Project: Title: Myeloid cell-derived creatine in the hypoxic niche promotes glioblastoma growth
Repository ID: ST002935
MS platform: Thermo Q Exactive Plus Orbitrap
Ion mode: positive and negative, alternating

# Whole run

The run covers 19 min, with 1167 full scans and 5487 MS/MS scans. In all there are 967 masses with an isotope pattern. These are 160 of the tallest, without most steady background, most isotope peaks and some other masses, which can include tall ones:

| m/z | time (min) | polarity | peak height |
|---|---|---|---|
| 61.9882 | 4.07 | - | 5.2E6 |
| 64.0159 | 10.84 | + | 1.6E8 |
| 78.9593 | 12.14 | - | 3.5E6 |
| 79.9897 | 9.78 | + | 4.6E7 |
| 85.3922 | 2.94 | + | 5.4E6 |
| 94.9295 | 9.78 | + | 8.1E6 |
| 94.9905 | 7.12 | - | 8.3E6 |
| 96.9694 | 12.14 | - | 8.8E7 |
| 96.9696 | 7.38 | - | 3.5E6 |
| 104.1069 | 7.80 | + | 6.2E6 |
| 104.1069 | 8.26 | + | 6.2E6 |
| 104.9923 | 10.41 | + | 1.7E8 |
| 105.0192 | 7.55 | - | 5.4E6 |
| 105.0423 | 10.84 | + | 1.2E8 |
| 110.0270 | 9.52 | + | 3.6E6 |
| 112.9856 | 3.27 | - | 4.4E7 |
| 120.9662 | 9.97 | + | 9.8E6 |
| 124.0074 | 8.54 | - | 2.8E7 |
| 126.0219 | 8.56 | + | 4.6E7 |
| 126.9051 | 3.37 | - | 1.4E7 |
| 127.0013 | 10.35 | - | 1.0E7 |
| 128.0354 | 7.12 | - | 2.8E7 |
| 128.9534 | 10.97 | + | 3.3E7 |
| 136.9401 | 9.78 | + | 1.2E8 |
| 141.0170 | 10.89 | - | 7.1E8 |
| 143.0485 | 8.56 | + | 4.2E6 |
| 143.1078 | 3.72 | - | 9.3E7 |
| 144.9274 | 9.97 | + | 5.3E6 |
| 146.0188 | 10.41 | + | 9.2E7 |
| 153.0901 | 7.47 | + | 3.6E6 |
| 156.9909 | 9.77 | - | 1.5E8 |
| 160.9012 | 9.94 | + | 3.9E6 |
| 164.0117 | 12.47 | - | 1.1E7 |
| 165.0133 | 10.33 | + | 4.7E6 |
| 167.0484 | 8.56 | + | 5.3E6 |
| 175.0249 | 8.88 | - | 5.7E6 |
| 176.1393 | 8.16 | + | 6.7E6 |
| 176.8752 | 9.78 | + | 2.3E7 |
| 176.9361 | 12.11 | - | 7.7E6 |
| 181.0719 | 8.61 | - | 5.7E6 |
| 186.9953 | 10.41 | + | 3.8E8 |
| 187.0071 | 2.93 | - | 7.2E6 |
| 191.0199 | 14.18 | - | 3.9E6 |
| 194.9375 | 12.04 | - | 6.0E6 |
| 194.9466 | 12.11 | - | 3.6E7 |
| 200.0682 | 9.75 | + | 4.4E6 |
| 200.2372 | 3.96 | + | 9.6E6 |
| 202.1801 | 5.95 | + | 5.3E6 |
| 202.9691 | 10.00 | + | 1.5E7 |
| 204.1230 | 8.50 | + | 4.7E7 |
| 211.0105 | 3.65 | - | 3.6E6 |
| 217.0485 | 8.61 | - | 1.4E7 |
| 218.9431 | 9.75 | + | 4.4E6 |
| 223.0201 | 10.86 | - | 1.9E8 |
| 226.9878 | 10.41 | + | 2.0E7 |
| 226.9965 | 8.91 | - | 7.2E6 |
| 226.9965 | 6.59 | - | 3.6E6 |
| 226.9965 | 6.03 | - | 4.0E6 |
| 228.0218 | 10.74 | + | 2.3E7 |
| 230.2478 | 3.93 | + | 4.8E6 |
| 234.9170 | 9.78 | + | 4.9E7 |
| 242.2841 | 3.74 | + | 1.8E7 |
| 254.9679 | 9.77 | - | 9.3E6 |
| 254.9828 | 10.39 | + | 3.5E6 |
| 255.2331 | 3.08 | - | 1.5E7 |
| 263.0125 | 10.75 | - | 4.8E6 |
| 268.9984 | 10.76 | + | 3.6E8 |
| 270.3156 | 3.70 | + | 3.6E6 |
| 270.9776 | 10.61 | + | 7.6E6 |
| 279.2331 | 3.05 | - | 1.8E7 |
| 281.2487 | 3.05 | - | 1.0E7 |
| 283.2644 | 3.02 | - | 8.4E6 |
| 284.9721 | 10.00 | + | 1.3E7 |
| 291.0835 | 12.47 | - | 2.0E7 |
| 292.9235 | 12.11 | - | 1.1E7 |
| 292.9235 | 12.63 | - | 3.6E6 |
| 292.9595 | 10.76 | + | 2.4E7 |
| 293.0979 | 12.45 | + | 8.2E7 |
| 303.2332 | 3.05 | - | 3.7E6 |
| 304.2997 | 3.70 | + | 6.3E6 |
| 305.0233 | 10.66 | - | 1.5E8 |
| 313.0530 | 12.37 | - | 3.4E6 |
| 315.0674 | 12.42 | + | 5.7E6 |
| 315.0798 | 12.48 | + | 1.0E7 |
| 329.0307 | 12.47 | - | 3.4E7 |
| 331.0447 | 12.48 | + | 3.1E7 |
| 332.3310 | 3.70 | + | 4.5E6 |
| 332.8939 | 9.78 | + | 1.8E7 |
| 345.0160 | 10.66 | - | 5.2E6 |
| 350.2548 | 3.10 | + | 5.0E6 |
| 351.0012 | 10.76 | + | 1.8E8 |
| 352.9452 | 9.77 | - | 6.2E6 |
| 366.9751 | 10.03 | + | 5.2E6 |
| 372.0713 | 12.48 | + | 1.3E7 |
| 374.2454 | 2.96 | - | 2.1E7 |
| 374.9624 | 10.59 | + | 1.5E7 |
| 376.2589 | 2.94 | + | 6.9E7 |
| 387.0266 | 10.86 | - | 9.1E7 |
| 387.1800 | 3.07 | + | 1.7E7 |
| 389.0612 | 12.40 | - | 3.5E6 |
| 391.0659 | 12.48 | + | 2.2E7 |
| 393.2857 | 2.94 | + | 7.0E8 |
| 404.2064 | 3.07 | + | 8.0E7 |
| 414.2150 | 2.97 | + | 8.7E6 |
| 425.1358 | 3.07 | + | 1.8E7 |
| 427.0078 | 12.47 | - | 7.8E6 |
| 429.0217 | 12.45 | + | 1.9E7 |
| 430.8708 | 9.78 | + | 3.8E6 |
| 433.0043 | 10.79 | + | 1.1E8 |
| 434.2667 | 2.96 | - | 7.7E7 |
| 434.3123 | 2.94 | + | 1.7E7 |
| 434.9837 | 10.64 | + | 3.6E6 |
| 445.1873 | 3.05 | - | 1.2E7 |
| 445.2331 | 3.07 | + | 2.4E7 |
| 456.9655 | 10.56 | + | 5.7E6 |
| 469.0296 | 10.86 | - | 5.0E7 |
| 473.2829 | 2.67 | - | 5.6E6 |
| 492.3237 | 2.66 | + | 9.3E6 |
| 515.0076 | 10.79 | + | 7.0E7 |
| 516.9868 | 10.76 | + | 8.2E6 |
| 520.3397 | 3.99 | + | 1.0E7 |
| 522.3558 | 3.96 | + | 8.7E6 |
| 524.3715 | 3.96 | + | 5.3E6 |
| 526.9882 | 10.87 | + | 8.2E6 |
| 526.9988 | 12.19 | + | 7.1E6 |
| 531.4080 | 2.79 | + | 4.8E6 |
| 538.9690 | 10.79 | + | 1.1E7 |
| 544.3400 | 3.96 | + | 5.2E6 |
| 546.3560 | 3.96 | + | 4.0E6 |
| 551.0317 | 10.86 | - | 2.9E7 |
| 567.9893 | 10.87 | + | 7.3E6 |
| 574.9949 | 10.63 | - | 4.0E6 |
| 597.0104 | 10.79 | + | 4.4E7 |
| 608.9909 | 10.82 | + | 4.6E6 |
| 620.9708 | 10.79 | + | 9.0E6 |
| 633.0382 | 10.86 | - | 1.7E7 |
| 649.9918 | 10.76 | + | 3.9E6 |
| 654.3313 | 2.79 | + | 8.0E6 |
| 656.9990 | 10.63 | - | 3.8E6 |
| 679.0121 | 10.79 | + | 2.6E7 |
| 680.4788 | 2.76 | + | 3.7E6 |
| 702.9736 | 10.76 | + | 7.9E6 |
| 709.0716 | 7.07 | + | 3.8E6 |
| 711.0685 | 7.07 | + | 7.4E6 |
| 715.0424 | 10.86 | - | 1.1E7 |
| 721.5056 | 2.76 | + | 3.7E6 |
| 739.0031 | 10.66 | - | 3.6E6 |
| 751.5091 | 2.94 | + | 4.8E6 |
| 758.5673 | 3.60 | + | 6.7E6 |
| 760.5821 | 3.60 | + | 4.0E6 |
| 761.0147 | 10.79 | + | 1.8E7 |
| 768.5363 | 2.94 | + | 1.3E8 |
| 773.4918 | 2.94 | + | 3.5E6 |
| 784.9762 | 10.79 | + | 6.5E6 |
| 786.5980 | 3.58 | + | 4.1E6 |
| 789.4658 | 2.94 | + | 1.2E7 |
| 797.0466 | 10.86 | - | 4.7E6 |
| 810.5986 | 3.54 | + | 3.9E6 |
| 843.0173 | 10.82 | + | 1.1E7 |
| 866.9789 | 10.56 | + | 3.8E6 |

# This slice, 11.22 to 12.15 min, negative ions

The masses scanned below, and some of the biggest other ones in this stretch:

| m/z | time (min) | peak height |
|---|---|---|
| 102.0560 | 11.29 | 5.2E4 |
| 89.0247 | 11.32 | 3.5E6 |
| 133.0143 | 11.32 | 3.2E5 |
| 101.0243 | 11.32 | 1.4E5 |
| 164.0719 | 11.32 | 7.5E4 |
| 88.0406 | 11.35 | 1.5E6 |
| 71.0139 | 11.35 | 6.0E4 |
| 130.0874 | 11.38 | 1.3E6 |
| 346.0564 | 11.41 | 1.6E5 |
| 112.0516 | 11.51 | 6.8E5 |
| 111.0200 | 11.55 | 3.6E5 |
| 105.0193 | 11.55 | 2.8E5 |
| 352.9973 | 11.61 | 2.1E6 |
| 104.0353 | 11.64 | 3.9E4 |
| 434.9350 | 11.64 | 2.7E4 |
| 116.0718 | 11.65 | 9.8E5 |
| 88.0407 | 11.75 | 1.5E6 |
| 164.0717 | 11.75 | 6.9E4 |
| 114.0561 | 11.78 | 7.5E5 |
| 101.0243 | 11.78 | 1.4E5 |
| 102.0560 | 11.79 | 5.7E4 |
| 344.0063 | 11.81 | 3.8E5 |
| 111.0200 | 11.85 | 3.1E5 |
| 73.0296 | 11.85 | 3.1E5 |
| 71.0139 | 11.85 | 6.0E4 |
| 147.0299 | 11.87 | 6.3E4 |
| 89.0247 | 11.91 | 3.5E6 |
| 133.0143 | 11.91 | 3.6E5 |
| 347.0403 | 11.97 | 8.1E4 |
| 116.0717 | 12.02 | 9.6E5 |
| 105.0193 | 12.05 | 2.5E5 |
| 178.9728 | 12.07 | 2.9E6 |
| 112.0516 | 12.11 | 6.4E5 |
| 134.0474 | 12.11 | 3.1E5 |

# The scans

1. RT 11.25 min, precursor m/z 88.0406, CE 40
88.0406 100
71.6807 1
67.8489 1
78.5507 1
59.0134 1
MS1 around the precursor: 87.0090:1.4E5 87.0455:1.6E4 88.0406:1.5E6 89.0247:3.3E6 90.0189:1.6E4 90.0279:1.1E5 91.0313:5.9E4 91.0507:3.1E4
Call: The ion is C3H6NO2-. Possibly formed in the source.

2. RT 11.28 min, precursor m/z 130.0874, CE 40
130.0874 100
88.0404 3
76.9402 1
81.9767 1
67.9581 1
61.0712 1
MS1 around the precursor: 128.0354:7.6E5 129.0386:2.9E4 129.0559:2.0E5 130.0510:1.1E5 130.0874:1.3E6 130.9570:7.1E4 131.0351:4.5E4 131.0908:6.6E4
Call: The ion is C6H12NO2-.

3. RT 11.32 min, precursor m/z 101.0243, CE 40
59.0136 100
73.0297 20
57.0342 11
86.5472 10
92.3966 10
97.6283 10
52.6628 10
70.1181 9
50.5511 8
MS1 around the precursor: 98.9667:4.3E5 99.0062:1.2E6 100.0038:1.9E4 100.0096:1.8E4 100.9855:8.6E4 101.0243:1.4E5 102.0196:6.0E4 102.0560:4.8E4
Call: The ion is C4H5O3-.
Peak formulas, by exact mass:
  73.0297 C3H5O2- loss of CO
  59.0136 C2H3O2- loss of C2H2O
  57.0342 C3H5O- loss of CO2

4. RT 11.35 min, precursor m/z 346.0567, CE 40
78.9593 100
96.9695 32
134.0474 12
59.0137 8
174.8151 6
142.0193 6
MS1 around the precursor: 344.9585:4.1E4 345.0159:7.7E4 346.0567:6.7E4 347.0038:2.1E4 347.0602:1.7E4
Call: Likely adenosine 5'-monophosphate, Nc1ncnc2c1ncn2C1OC(COP(=O)(O)O)C(O)C1O (C10H14N5O7P, [M-H]-).
Ranked candidates for C10H14N5O7P [M-H]-:
  adenosine 5'-monophosphate, Nc1ncnc2c1ncn2C1OC(COP(=O)(O)O)C(O)C1O 0.84
  not listed 0.16
Peak formulas, by exact mass:
  134.0474 C5H4N5- deprotonated adenine
  96.9695 H2O4P- dihydrogen phosphate
  78.9593 O3P- metaphosphate
  59.0137 C2H3O2-

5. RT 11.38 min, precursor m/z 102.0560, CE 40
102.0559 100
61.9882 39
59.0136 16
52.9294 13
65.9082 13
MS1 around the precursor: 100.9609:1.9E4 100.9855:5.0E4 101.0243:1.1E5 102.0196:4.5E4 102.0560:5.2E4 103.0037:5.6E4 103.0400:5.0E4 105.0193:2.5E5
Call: The ion is C4H8NO2-.

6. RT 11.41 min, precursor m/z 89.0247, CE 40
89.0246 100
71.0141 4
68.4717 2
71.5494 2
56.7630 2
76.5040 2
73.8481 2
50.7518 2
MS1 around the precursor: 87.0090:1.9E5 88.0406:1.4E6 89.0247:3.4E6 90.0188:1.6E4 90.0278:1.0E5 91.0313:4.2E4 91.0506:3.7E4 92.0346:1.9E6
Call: The ion is C3H5O3-. This scan alone may not settle the call.

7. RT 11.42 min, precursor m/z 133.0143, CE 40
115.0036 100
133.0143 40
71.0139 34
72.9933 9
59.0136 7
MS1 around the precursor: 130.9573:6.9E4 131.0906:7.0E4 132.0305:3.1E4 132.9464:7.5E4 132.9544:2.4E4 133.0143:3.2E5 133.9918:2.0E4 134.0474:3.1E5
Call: The ion is C4H5O5-.
Peak formulas, by exact mass:
  133.0143 precursor
  115.0036 C4H3O4- loss of H2O
  72.9933 C2HO3- loss of C2H4O2
  71.0139 C3H3O2- loss of CH2O3
  59.0136 C2H3O2- loss of C2H2O3

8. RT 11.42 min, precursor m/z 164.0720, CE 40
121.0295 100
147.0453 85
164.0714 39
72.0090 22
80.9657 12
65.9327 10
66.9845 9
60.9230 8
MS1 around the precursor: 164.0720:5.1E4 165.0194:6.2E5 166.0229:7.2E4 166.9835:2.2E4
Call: Tentatively Phenylalanine, NC(Cc1ccccc1)C(=O)O (C9H11NO2, [M-H]-).
Ranked candidates for C9H11NO2 [M-H]-:
  Phenylalanine, NC(Cc1ccccc1)C(=O)O 0.54
  not listed 0.46
Peak formulas, by exact mass:
  164.0714 precursor
  147.0453 C9H7O2- loss of NH3
  121.0295 C7H5O2- loss of C2H5N
  72.0090 C2H2NO2- loss of C7H8

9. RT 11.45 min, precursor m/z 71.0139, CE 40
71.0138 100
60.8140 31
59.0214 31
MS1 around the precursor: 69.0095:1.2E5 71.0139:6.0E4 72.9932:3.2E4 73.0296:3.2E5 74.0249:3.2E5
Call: The ion is C3H3O2-. Possibly formed in the source.

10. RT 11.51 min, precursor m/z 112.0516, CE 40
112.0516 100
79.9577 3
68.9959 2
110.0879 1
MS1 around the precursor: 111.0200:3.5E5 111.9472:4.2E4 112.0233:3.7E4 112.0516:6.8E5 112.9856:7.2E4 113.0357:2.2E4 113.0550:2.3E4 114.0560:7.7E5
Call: Tentative composition C4H6N3O-.

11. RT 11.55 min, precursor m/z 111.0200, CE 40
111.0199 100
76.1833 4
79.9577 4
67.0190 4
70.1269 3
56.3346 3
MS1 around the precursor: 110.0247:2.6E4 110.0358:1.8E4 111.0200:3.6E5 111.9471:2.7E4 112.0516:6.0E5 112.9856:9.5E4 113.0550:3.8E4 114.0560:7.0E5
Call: The ion is C4H3N2O2-.

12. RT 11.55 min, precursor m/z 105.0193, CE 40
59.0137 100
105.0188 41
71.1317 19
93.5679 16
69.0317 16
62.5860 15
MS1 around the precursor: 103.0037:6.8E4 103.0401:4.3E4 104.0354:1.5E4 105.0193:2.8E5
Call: The ion is C3H5O4-. This scan alone may not settle the call.
Peak formulas, by exact mass:
  105.0188 precursor
  59.0137 C2H3O2- loss of CH2O2

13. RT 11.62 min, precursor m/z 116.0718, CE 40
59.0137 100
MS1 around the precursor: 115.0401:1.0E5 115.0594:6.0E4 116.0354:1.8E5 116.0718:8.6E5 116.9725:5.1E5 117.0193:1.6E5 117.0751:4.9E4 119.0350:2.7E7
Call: The ion is C5H10NO2-.
Peak formulas, by exact mass:
  59.0137 C2H3O2- loss of C3H7N

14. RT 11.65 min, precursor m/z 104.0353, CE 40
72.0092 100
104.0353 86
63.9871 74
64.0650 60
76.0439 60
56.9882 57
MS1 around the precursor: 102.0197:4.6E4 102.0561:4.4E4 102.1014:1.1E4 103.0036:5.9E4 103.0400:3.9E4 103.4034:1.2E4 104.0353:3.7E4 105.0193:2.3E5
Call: C3H6NO3-; most likely C3H7NO3 as [M-H]-. No structure assigned.

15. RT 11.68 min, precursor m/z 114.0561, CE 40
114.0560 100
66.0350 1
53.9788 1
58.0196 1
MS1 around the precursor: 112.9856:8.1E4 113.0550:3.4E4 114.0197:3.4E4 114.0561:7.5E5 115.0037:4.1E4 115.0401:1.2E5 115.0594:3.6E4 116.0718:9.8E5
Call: C5H8NO2-; most likely C5H9NO2 as [M-H]-. No structure assigned.
Peak formulas, by exact mass:
  114.0560 precursor
  66.0350 C4H4N- loss of CH4O2

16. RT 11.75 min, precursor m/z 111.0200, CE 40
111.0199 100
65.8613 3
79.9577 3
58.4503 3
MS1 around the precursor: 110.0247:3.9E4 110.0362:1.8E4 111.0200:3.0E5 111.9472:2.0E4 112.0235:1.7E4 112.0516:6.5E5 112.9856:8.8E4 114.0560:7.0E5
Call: The ion is C4H3N2O2-. This scan alone may not settle the call.

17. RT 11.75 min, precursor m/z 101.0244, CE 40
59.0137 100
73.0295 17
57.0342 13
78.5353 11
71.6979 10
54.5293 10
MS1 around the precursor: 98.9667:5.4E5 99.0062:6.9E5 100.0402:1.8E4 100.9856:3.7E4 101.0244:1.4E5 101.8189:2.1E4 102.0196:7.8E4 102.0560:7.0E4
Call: The ion is C4H5O3-.
Peak formulas, by exact mass:
  73.0295 C3H5O2- loss of CO
  59.0137 C2H3O2- loss of C2H2O
  57.0342 C3H5O- loss of CO2

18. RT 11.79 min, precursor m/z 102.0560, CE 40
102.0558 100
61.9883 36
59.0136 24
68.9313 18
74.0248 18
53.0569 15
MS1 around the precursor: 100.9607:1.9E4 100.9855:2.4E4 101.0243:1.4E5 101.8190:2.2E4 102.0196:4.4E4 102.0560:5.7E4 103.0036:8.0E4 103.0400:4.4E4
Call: The ion is C4H8NO2-. The spectrum may be mixed.

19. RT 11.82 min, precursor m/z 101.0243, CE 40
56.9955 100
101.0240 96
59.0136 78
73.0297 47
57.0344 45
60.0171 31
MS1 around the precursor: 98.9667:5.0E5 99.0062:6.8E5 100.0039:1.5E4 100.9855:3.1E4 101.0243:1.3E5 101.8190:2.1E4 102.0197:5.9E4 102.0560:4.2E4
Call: The ion is C4H5O3-.
Peak formulas, by exact mass:
  101.0240 precursor
  73.0297 C3H5O2- loss of CO
  59.0136 C2H3O2- loss of C2H2O
  57.0344 C3H5O- loss of CO2

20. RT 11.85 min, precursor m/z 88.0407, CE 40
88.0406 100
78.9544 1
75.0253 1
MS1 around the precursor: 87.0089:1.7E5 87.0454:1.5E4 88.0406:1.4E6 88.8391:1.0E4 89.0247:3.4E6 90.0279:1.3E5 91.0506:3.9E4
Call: The ion is C3H6NO2-. Possibly formed in the source.

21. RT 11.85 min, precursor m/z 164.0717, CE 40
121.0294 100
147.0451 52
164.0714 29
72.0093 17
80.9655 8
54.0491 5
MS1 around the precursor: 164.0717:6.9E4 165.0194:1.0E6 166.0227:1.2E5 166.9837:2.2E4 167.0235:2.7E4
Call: Tentatively Phenylalanine, NC(Cc1ccccc1)C(=O)O (C9H11NO2, [M-H]-).
Ranked candidates for C9H11NO2 [M-H]-:
  Phenylalanine, NC(Cc1ccccc1)C(=O)O 0.54
  not listed 0.46
Peak formulas, by exact mass:
  164.0714 precursor
  147.0451 C9H7O2- loss of NH3
  121.0294 C7H5O2- loss of C2H5N
  72.0093 C2H2NO2- loss of C7H8

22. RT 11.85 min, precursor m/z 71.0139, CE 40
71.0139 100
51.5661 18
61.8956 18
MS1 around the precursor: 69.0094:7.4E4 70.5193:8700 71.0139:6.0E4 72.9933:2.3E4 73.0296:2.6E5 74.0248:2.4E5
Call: The ion is C3H3O2-. Possibly formed in the source.

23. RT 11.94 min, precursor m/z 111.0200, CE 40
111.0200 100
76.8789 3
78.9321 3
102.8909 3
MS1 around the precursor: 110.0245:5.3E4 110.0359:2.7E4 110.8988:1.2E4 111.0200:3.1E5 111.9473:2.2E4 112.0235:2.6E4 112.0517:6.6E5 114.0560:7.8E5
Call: Tentative composition C4H3N2O2-.

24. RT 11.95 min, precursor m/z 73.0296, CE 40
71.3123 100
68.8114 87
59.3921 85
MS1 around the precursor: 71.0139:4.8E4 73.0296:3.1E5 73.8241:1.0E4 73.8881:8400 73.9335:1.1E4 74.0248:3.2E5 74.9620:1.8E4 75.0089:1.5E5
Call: The ion is C3H5O2-. Possibly formed in the source. Some main peaks are unassigned, so the spectrum may be mixed.

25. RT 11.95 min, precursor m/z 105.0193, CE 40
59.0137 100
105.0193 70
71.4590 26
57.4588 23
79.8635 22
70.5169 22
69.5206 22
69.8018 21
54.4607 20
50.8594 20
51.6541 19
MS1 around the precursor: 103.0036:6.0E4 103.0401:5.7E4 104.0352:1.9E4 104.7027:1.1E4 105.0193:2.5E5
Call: The ion is C3H5O4-. This scan alone may not settle the call.

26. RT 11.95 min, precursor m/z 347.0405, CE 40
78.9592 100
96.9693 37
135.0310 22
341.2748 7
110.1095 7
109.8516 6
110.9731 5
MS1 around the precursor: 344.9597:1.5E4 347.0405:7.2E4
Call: Likely Inosine-5'-monophosphate, O=c1nc[nH]c2c1ncn2C1OC(COP(=O)(O)O)C(O)C1O (C10H13N4O8P, [M-H]-).
Ranked candidates for C10H13N4O8P [M-H]-:
  Inosine-5'-monophosphate, O=c1nc[nH]c2c1ncn2C1OC(COP(=O)(O)O)C(O)C1O 0.90
  not listed 0.10
Peak formulas, by exact mass:
  135.0310 C5H3N4O-
  96.9693 H2O4P- dihydrogen phosphate
  78.9592 O3P- metaphosphate

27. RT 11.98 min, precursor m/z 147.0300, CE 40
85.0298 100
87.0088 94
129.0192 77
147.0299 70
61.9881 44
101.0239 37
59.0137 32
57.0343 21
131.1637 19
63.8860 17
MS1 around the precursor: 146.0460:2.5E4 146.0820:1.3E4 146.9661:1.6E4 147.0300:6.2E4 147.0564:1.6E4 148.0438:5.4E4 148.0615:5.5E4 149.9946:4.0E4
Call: The ion is C5H7O5-.
Peak formulas, by exact mass:
  147.0299 precursor
  129.0192 C5H5O4- loss of H2O
  101.0239 C4H5O3- loss of CH2O2
  87.0088 C3H3O3- loss of C2H4O2
  85.0298 C4H5O2- loss of CH2O3
  59.0137 C2H3O2- loss of C3H4O3
  57.0343 C3H5O- loss of C2H2O4

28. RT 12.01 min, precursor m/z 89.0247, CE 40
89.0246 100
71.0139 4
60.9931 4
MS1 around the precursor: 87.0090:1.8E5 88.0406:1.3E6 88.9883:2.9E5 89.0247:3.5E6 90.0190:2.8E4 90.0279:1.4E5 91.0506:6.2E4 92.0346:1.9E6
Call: C3H5O3-; most likely C3H6O3 as [M-H]-. No structure assigned. This scan alone may not settle the call.
Ranked candidates for C3H6O3 [M-H]-:
  Lactic acid, CC(O)C(=O)O 0.23
  Dihydroxyacetone, O=C(CO)CO 0.03
  1,1-dihydroxypropan-2-one, CC(=O)C(O)O 0.03
  not listed 0.71
Peak formulas, by exact mass:
  89.0246 precursor
  71.0139 C3H3O2- loss of H2O
  60.9931 CHO3- loss of C2H4

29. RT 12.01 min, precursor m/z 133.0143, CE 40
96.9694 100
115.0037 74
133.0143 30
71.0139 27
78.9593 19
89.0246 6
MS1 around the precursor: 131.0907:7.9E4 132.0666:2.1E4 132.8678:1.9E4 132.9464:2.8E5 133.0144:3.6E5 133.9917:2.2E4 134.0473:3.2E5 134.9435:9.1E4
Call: The ion is C4H5O5-.

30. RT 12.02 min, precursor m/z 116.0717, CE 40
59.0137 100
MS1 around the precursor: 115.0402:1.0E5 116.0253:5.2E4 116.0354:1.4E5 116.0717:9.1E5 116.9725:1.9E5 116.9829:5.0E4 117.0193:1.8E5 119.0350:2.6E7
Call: The ion is C5H10NO2-.
Peak formulas, by exact mass:
  59.0137 C2H3O2- loss of C3H7N

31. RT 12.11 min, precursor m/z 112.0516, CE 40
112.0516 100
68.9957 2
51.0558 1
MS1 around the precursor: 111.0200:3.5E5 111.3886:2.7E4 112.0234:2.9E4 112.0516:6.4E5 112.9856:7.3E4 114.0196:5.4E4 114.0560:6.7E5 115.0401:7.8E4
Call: The ion is C4H6N3O-. This scan alone may not settle the call.

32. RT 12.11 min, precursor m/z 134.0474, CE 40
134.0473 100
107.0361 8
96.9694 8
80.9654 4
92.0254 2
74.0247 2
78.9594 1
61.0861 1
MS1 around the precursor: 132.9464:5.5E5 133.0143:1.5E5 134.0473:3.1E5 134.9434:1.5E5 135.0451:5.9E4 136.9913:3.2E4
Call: The ion is C5H4N5-.

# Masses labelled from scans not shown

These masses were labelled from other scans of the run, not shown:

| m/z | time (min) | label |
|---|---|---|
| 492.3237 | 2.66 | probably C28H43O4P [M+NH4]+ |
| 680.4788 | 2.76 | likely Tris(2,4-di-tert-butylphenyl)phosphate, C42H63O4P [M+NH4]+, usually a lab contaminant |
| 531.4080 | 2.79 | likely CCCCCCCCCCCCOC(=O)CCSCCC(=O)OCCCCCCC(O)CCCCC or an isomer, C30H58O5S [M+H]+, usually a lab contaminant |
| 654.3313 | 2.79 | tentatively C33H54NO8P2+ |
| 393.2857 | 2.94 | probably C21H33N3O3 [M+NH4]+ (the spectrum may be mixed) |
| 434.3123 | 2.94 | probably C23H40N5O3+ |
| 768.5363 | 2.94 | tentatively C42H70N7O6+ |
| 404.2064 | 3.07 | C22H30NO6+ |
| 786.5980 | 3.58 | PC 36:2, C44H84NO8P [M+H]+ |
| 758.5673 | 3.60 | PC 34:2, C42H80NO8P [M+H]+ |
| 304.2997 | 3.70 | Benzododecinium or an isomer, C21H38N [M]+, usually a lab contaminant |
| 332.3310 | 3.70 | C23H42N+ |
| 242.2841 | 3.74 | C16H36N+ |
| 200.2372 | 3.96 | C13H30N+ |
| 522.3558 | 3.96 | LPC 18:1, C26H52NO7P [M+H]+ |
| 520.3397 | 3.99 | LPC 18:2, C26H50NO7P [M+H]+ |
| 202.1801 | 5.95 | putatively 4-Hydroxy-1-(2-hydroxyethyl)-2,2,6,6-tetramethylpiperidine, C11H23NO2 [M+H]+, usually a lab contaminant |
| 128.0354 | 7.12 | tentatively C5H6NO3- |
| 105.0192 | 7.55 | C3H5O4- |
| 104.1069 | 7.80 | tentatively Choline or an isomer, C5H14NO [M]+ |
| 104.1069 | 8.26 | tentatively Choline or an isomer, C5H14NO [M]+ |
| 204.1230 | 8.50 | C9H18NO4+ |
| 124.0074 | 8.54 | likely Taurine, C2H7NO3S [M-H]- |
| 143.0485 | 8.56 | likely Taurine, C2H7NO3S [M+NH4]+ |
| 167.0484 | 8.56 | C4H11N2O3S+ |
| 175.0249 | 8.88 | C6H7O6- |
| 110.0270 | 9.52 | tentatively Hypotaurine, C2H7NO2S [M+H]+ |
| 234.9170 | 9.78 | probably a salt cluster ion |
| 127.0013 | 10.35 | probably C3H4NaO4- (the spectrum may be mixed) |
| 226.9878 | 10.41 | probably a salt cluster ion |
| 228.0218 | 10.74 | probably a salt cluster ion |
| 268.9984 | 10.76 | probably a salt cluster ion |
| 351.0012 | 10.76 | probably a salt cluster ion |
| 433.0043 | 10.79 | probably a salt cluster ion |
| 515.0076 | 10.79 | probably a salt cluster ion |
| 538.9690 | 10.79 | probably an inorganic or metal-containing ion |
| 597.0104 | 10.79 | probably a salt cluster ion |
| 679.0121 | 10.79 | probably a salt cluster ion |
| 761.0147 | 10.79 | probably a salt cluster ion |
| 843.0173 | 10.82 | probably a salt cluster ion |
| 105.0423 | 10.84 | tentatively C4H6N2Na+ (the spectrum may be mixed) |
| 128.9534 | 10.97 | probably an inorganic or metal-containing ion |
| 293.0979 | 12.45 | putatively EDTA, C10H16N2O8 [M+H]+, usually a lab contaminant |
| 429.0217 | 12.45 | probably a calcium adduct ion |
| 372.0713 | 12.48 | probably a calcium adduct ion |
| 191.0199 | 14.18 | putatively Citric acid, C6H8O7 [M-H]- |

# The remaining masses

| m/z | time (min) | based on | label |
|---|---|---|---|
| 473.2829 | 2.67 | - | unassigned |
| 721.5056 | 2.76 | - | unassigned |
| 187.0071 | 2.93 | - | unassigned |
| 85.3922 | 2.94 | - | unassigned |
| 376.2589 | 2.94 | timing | probably [M+H]+ of the molecule that gives 393.2857 (C21H33N3O3) |
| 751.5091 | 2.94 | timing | probably [2M+H]+ of the molecule that gives 393.2857 (C21H33N3O3) |
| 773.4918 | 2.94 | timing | probably [2M+Na]+ of the molecule that gives 393.2857 (C21H33N3O3) |
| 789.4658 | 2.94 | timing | probably [2M+K]+ of the molecule that gives 393.2857 (C21H33N3O3) |
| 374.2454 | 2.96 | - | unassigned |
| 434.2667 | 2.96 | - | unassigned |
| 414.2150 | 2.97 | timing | probably [M+K]+ of the molecule that gives 393.2857 (C21H33N3O3) |
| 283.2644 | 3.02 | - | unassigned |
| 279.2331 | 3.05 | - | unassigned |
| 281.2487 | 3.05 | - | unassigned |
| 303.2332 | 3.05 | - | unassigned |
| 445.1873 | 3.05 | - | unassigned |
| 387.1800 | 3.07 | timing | probably [M+H]+ of the molecule that gives 404.2064 (C22H26O6) |
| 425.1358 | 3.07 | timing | probably [M+K]+ of the molecule that gives 404.2064 (C22H26O6) |
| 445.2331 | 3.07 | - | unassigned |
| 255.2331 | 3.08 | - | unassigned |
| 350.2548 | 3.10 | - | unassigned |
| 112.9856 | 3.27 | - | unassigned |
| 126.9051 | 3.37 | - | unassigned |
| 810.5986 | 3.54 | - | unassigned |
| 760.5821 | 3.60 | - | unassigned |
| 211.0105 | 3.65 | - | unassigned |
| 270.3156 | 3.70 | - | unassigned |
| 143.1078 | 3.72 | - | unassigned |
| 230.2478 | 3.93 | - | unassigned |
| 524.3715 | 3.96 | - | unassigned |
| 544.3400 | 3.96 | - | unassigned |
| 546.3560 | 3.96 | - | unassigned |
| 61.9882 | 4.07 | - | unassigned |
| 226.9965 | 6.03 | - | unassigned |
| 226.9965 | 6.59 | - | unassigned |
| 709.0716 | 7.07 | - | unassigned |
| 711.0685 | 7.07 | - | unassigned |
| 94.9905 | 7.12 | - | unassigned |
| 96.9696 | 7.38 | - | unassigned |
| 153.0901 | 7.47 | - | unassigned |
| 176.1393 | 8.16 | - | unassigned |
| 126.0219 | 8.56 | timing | probably [M+H]+ of the molecule that gives 143.0485 (likely Taurine) |
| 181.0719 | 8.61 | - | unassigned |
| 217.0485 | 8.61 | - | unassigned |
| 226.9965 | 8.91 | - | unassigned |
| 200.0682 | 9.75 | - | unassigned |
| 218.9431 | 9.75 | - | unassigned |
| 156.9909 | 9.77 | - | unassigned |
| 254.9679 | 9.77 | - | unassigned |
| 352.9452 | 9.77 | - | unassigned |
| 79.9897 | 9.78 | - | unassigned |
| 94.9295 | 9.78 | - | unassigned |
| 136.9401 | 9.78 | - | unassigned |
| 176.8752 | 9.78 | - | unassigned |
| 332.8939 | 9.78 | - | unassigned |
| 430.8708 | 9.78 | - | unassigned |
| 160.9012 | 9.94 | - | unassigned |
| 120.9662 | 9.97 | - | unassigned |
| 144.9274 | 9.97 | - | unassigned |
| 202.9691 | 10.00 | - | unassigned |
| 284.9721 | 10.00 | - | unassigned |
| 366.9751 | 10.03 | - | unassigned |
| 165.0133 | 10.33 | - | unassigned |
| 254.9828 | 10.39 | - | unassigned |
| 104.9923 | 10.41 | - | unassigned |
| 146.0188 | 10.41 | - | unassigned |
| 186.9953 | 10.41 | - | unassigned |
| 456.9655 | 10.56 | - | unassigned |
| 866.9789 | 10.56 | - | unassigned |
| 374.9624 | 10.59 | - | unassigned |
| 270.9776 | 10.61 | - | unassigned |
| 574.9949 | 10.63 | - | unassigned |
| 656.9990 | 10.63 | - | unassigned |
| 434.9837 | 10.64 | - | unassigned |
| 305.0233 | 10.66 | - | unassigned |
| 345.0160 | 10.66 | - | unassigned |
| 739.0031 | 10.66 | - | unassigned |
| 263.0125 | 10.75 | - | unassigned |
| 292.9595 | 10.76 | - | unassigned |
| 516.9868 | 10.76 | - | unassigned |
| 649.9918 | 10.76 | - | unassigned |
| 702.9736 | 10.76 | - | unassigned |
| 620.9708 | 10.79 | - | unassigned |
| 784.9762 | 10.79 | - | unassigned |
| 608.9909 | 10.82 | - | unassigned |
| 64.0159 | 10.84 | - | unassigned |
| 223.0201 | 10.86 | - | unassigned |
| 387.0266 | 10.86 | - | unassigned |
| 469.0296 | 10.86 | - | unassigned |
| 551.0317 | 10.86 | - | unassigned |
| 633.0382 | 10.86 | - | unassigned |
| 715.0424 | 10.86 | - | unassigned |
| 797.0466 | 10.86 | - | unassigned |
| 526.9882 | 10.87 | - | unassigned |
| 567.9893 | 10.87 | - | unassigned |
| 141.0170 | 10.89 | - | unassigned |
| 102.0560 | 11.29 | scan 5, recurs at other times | probably C4H8NO2- (perhaps background, or a peak's tail) |
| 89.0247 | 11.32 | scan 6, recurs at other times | probably C3H5O3- (perhaps background, or a peak's tail) |
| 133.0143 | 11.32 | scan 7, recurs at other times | C4H5O5- (perhaps background, or a peak's tail) |
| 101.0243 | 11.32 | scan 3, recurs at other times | C4H5O3- (perhaps background, or a peak's tail) |
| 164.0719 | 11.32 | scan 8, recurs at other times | tentatively Phenylalanine, C9H11NO2 [M-H]- (perhaps background, or a peak's tail) |
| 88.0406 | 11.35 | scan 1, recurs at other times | probably C3H6NO2- (perhaps background, or a peak's tail) |
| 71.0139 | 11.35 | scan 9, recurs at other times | probably C3H3O2- (perhaps background, or a peak's tail) |
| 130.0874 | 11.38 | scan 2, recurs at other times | probably C6H12NO2- (perhaps background, or a peak's tail) |
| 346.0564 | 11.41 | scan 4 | likely adenosine 5'-monophosphate, C10H14N5O7P [M-H]- |
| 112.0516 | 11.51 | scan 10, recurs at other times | tentatively C4H6N3O- (perhaps background, or a peak's tail) |
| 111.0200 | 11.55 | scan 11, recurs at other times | probably C4H3N2O2- (perhaps background, or a peak's tail) |
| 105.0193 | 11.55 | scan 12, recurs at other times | probably C3H5O4- (perhaps background, or a peak's tail) |
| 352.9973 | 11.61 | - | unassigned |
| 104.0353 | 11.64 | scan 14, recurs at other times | probably C3H7NO3 [M-H]- (perhaps background, or a peak's tail) |
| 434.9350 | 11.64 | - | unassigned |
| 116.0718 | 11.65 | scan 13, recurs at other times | C5H10NO2- (perhaps background, or a peak's tail) |
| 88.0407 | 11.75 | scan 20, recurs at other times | probably C3H6NO2- (perhaps background, or a peak's tail) |
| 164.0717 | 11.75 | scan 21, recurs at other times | tentatively Phenylalanine, C9H11NO2 [M-H]- (perhaps background, or a peak's tail) |
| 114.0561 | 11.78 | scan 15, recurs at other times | probably C5H9NO2 [M-H]- (perhaps background, or a peak's tail) |
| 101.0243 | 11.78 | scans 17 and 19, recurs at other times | C4H5O3- (perhaps background, or a peak's tail) |
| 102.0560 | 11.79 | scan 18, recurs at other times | probably C4H8NO2- (the spectrum may be mixed) (perhaps background, or a peak's tail) |
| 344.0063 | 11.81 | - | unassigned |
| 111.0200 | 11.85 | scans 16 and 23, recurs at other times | probably C4H3N2O2- (perhaps background, or a peak's tail) |
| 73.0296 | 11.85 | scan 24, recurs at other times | probably C3H5O2- (the spectrum may be mixed) (perhaps background, or a peak's tail) |
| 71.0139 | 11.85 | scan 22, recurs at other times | probably C3H3O2- (perhaps background, or a peak's tail) |
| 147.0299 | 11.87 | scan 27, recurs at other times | C5H7O5- (perhaps background, or a peak's tail) |
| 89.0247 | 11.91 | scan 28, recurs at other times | probably C3H6O3 [M-H]- (perhaps background, or a peak's tail) |
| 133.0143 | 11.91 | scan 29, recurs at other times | probably C4H5O5- (perhaps background, or a peak's tail) |
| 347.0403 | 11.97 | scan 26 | likely Inosine-5'-monophosphate, C10H13N4O8P [M-H]- |
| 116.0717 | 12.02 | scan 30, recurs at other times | C5H10NO2- (perhaps background, or a peak's tail) |
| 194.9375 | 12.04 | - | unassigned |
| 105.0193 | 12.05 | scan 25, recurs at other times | probably C3H5O4- (perhaps background, or a peak's tail) |
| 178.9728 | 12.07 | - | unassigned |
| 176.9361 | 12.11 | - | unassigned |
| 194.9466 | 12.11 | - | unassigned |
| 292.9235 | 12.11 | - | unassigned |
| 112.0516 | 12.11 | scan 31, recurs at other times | probably C4H6N3O- (perhaps background, or a peak's tail) |
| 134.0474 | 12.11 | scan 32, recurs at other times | probably C5H4N5- (perhaps background, or a peak's tail) |
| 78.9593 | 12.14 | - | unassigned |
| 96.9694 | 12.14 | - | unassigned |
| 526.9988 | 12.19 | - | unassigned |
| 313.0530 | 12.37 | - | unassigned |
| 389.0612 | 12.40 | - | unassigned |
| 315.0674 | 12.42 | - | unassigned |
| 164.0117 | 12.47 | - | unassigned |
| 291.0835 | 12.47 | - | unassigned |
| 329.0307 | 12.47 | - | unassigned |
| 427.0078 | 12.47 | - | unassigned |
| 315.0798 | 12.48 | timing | probably [M+Na]+ of the molecule that gives 293.0979 (putatively EDTA), usually a lab contaminant |
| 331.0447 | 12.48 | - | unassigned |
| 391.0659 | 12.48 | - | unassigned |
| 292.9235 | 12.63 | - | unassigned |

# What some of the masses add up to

- At 2.94 min, 6 masses probably come from one molecule, C21H33N3O3: 393.2857 [M+NH4]+, 376.2589 [M+H]+, 414.2150 [M+K]+, 751.5091 [2M+H]+, 773.4918 [2M+Na]+ and 789.4658 [2M+K]+.
- At 3.07 min, 3 masses probably come from one molecule, C22H26O6: 404.2064 [M+NH4]+, 387.1800 [M+H]+ and 425.1358 [M+K]+.
- At 8.56 min, 2 masses probably come from one molecule, likely Taurine (C2H7NO3S): 143.0485 [M+NH4]+ and 126.0219 [M+H]+.
- At 12.45 min, 2 masses probably come from one molecule, putatively EDTA (C10H16N2O8), usually a lab contaminant: 293.0979 [M+H]+ and 315.0798 [M+Na]+.